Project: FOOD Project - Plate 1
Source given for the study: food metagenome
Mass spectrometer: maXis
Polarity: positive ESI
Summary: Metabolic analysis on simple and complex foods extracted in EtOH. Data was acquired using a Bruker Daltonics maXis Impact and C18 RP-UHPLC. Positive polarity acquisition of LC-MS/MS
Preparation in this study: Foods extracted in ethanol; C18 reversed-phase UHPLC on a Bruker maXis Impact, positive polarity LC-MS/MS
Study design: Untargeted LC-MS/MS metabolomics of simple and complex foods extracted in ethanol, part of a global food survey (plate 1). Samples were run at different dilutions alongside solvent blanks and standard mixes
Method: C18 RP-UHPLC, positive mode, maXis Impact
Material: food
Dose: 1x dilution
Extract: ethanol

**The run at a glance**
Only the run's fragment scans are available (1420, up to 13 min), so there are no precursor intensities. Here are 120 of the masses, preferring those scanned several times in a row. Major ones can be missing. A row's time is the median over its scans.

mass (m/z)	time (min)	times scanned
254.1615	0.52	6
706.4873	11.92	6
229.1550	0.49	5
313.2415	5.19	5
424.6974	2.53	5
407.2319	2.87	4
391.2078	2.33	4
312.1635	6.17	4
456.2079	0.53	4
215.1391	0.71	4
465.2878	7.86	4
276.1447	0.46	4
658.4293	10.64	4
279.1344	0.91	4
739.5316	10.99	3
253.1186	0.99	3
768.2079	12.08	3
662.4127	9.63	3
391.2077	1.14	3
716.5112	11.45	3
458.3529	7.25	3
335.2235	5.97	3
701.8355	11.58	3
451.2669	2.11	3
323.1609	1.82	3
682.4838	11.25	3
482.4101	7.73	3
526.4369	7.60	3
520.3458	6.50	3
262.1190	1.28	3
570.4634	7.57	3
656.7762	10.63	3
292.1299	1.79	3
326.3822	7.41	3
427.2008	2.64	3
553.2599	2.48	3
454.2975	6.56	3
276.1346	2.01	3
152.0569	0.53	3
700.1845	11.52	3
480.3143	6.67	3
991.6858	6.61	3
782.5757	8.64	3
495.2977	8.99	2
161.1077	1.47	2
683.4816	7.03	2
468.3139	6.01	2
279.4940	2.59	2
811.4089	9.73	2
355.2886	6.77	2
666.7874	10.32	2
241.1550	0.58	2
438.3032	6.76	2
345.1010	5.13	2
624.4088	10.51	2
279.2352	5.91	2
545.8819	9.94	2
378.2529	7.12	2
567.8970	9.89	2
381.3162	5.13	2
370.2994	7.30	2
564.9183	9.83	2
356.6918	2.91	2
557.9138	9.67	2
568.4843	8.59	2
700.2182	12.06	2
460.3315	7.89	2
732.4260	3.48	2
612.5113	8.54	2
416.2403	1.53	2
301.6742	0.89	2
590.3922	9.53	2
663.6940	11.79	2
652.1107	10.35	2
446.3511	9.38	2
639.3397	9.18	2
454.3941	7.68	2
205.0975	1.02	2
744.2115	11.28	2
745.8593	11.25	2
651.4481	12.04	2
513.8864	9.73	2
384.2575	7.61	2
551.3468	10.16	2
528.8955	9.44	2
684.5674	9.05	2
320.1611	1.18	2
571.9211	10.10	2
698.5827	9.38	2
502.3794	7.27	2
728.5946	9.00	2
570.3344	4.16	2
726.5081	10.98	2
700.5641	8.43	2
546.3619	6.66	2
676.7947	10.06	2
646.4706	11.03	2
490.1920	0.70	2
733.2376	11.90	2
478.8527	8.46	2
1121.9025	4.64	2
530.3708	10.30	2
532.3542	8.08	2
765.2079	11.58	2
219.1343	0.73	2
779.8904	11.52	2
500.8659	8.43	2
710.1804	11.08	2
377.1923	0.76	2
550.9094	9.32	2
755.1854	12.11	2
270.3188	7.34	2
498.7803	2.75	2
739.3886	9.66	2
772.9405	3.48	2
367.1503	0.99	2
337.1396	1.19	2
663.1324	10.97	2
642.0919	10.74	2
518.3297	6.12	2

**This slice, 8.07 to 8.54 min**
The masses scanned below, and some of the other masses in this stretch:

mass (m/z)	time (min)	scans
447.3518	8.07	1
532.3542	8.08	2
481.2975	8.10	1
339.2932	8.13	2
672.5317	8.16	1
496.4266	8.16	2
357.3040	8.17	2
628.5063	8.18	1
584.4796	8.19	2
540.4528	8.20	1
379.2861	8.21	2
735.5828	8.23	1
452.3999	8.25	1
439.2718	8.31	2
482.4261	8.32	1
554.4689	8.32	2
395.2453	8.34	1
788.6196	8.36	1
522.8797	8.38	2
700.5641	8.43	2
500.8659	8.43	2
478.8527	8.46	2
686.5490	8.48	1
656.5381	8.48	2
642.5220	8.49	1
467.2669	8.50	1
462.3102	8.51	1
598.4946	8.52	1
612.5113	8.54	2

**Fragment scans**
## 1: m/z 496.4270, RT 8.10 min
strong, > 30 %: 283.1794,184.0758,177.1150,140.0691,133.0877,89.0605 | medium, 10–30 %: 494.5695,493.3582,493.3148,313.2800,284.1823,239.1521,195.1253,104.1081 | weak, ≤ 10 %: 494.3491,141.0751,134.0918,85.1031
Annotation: Small ions: 104.1081 C5H14NO+, 89.0605 C4H9O2+.

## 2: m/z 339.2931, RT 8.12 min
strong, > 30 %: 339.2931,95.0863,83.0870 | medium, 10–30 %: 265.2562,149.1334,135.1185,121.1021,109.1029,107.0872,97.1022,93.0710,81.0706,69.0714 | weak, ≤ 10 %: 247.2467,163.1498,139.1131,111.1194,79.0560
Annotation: Ion C21H39O3+, likely [M+H-H2O]+ of C21H40O4; structure open. Class: Glycerolipids.
Assigned peaks:
  69.0714: C5H9+
  81.0706: C6H9+
  83.0870: C6H11+
  93.0710: C7H9+
  95.0863: C7H11+
  97.1022: C7H13+
  121.1021: C9H13+
  135.1185: C10H15+
  139.1131: C9H15O+
  149.1334: C11H17+
  163.1498: C12H19+
  339.2931: C21H39O3+ precursor

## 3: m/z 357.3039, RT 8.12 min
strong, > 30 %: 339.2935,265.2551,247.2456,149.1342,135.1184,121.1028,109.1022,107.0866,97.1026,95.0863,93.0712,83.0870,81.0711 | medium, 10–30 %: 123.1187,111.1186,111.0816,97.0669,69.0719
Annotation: Appears at about the same time as scan 2, and together they fit one molecule, C21H40O4, as [M+H-H2O]+ there and [M+H]+ here. That would make the ion C21H41O4+.
Assigned peaks:
  81.0711: C6H9+
  83.0870: C6H11+
  93.0712: C7H9+
  95.0863: C7H11+
  97.1026: C7H13+
  107.0866: C8H11+
  109.1022: C8H13+
  111.0816: C7H11O+
  121.1028: C9H13+
  135.1184: C10H15+
  265.2551: C18H33O+ (C3H8O3 lost)

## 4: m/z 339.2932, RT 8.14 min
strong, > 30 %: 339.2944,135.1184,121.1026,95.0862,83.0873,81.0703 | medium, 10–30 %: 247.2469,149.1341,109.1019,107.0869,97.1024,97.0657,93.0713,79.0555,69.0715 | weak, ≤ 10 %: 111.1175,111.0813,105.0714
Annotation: Small ions: 149.1341 C11H17+, 135.1184 C10H15+, 121.1026 C9H13+, 111.1175 C8H15+, 109.1019 C8H13+, 107.0869 C8H11+, 97.1024 C7H13+, 95.0862 C7H11+, 93.0713 C7H9+, 81.0703 C6H9+, 79.0555 C6H7+.

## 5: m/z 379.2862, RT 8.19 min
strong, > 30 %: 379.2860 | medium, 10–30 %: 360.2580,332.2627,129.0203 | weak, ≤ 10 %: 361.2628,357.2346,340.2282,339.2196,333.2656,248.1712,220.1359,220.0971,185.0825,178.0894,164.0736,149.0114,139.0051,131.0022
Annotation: Ion formula probably C21H40NaO4+. This ion alone may not settle the call.

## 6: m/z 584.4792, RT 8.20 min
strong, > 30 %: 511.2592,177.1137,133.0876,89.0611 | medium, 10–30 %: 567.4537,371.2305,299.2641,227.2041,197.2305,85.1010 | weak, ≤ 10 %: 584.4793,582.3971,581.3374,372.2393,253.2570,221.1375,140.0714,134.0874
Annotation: Precursor loses NH3 to 567.4537. Small ions: 89.0611 C4H9O2+, 85.1010 C6H13+.

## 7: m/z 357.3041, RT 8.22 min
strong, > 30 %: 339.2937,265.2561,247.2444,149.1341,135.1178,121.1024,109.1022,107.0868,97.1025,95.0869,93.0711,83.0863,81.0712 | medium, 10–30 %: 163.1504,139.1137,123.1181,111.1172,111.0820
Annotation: Elutes with scan 2, and the two masses fit one molecule, C21H40O4, as [M+H-H2O]+ there and [M+H]+ here. The ion is then C21H41O4+.
Assigned peaks:
  81.0712: C6H9+
  83.0863: C6H11+
  93.0711: C7H9+
  95.0869: C7H11+
  97.1025: C7H13+
  107.0868: C8H11+
  109.1022: C8H13+
  111.0820: C7H11O+
  111.1172: C8H15+
  121.1024: C9H13+
  123.1181: C9H15+
  135.1178: C10H15+
  149.1341: C11H17+
  247.2444: C18H31+

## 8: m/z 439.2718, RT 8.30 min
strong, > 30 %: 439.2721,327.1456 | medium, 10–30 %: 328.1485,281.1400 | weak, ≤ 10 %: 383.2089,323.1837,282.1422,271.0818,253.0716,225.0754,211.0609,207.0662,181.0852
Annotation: Candidate ion formulas, none certain: C24H39O7+, score 0.27; C25H35N4O3+, score 0.13.

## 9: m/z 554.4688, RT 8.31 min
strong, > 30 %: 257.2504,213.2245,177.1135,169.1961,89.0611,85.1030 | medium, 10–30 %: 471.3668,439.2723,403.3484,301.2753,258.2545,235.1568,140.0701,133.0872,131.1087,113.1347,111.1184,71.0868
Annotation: Ion C29H64NO8+, likely [M+NH4]+ of C29H60O8; structure open.
Assigned peaks:
  71.0868: C5H11+
  111.1184: C8H15+
  169.1961: C12H25+
  301.2753: C18H37O3+

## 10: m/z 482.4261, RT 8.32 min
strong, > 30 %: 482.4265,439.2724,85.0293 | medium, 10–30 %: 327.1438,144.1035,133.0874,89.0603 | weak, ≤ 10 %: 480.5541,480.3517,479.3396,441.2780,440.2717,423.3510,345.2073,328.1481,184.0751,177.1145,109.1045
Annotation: Precursor loses C3H9N to 423.3510. Small ions: 144.1035 C7H14NO2+, 89.0603 C4H9O2+, 85.0293 C4H5O2+.

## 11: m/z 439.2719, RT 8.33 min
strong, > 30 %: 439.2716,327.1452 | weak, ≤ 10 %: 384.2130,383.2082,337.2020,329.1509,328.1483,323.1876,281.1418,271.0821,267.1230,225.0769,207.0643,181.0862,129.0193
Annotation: Ion C22H40NaO7+, likely [M+Na]+ of C22H40O7; structure open.

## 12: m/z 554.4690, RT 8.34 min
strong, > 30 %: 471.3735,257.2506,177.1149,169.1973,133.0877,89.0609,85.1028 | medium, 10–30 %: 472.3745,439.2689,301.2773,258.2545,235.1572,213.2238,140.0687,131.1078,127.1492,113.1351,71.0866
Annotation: The ion is C29H64NO8+.
Assigned peaks:
  71.0866: C5H11+
  127.1492: C9H19+
  131.1078: C7H15O2+

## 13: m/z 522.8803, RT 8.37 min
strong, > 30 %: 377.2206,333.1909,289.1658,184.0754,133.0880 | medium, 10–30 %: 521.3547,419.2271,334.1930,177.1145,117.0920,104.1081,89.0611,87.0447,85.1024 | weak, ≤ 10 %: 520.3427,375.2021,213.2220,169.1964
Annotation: Small ions: 169.1964 C12H25+, 104.1081 C5H14NO+, 89.0611 C4H9O2+, 87.0447 C4H7O2+, 85.1024 C6H13+.

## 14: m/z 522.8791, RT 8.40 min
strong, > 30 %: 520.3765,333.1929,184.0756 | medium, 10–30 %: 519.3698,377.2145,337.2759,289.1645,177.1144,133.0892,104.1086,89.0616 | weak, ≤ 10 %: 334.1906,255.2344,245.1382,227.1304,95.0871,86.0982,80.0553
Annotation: Small ions: 104.1086 C5H14NO+, 95.0871 C7H11+.

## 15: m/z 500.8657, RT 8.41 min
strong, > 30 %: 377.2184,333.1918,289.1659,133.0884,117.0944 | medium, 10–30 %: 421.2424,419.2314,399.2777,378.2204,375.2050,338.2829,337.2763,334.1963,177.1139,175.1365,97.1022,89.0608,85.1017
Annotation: Small ions: 97.1022 C7H13+, 89.0608 C4H9O2+, 85.1017 C6H13+.

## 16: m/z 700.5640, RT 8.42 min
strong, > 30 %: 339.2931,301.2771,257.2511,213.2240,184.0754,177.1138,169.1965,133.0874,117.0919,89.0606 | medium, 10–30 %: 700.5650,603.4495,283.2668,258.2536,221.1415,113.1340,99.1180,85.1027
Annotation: Small ions: 169.1965 C12H25+, 113.1340 C8H17+, 99.1180 C7H15+, 89.0606 C4H9O2+, 85.1027 C6H13+.

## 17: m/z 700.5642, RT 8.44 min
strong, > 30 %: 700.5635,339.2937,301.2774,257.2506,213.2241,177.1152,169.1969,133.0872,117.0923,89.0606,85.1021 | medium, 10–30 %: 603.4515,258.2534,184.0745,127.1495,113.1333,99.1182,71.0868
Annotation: The ion is C36H78NO11+.
Assigned peaks:
  71.0868: C5H11+
  85.1021: C6H13+
  89.0606: C4H9O2+
  99.1182: C7H15+
  113.1333: C8H17+
  117.0923: C6H13O2+
  127.1495: C9H19+
  133.0872: C6H13O3+
  700.5635: C36H78NO11+ precursor

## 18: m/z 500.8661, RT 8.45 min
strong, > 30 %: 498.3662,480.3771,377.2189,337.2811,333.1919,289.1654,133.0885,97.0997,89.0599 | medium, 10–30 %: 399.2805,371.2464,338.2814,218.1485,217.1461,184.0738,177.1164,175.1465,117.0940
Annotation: Small ions: 89.0599 C4H9O2+.

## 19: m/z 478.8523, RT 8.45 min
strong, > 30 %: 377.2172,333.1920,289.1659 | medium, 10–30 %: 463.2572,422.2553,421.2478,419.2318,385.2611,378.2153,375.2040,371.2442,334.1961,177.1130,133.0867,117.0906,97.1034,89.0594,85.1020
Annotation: Small ions: 89.0594 C4H9O2+, 85.1020 C6H13+.

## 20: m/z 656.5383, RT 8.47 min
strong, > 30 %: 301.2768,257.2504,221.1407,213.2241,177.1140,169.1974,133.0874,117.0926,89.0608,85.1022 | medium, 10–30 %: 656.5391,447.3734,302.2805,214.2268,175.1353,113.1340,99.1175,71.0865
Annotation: The ion is C34H74NO10+. Class: Organooxygen compounds.
Assigned peaks:
  71.0865: C5H11+
  85.1022: C6H13+
  99.1175: C7H15+
  113.1340: C8H17+
  117.0926: C6H13O2+
  656.5391: C34H74NO10+ precursor

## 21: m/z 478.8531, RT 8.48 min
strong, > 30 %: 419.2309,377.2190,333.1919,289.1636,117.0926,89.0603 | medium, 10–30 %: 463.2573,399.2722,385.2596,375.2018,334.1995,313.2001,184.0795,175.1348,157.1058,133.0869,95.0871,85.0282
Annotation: Small ions: 117.0926 C6H13O2+, 95.0871 C7H11+, 89.0603 C4H9O2+.

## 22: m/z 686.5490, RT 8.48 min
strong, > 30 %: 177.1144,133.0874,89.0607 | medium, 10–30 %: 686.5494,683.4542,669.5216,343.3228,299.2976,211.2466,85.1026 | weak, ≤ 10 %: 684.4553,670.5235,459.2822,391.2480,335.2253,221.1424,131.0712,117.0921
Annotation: Ion formula probably C35H76NO11+.
Assigned peaks:
  85.1026: C6H13+
  89.0607: C4H9O2+
  117.0921: C6H13O2+
  131.0712: C6H11O3+
  133.0874: C6H13O3+
  299.2976: C19H39O2+
  343.3228: C21H43O3+
  459.2822: C20H43O11+
  669.5216: C35H73O11+ (NH3 lost)
  686.5494: C35H76NO11+ precursor

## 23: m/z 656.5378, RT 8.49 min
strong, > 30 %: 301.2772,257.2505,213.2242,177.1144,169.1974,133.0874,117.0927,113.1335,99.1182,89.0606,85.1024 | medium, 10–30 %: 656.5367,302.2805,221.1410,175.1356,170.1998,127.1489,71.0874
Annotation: The ion is C34H74NO10+. Class: Organooxygen compounds.
Assigned peaks:
  85.1024: C6H13+
  99.1182: C7H15+
  113.1335: C8H17+
  127.1489: C9H19+
  656.5367: C34H74NO10+ precursor

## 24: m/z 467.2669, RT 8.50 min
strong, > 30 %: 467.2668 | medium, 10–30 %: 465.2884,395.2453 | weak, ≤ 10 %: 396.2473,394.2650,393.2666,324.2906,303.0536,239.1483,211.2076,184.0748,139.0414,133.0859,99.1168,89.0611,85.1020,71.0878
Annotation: Precursor loses C2H2O3 to 393.2666. Small ions: 89.0611 C4H9O2+.

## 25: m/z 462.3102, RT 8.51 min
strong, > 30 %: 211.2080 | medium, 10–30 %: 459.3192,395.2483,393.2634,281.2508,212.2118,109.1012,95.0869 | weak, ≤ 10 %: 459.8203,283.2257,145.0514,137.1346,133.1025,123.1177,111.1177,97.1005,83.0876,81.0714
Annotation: Small ions: 133.1025 C10H13+, 123.1177 C9H15+, 111.1177 C8H15+, 109.1012 C8H13+, 97.1005 C7H13+, 95.0869 C7H11+, 81.0714 C6H9+.

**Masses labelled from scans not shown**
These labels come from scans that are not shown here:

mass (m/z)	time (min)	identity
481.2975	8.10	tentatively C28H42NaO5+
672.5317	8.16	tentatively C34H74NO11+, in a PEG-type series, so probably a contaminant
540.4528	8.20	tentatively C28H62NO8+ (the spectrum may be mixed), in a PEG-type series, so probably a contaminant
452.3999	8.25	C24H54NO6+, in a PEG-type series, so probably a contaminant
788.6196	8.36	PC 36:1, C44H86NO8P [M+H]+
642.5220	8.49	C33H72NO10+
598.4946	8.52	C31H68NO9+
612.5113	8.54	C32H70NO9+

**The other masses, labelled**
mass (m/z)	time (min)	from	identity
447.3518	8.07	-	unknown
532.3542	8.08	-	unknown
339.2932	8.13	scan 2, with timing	probably [M+H-H2O]+ of the molecule that gives 357.3040 (C21H40O4)
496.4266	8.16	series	likely an ethoxylated polymer, one of a series with steps of C2H4O
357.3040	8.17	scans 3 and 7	probably C21H40O4 [M+H]+
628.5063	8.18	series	likely an ethoxylated polymer, one of a series with steps of C2H4O
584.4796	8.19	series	likely an ethoxylated polymer, one of a series with steps of C2H4O
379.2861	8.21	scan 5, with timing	probably [M+Na]+ of the molecule that gives 357.3040 (C21H40O4)
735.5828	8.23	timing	probably [2M+Na]+ of the molecule that gives 357.3040 (C21H40O4)
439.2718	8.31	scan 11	probably C22H40O7 [M+Na]+
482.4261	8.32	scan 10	unknown
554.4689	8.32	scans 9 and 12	probably C29H60O8 [M+NH4]+
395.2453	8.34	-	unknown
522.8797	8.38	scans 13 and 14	unknown
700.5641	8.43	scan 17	C36H78NO11+
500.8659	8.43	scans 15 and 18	unknown
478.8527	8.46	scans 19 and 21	unknown
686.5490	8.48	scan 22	tentatively C35H76NO11+
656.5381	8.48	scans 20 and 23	C34H74NO10+
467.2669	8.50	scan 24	unknown
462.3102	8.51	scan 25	unknown

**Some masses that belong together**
- At 8.17 min, 4 masses probably come from one molecule, C21H40O4: 357.3040 [M+H]+, 379.2861 [M+Na]+, 339.2932 [M+H-H2O]+ and 735.5828 [2M+Na]+.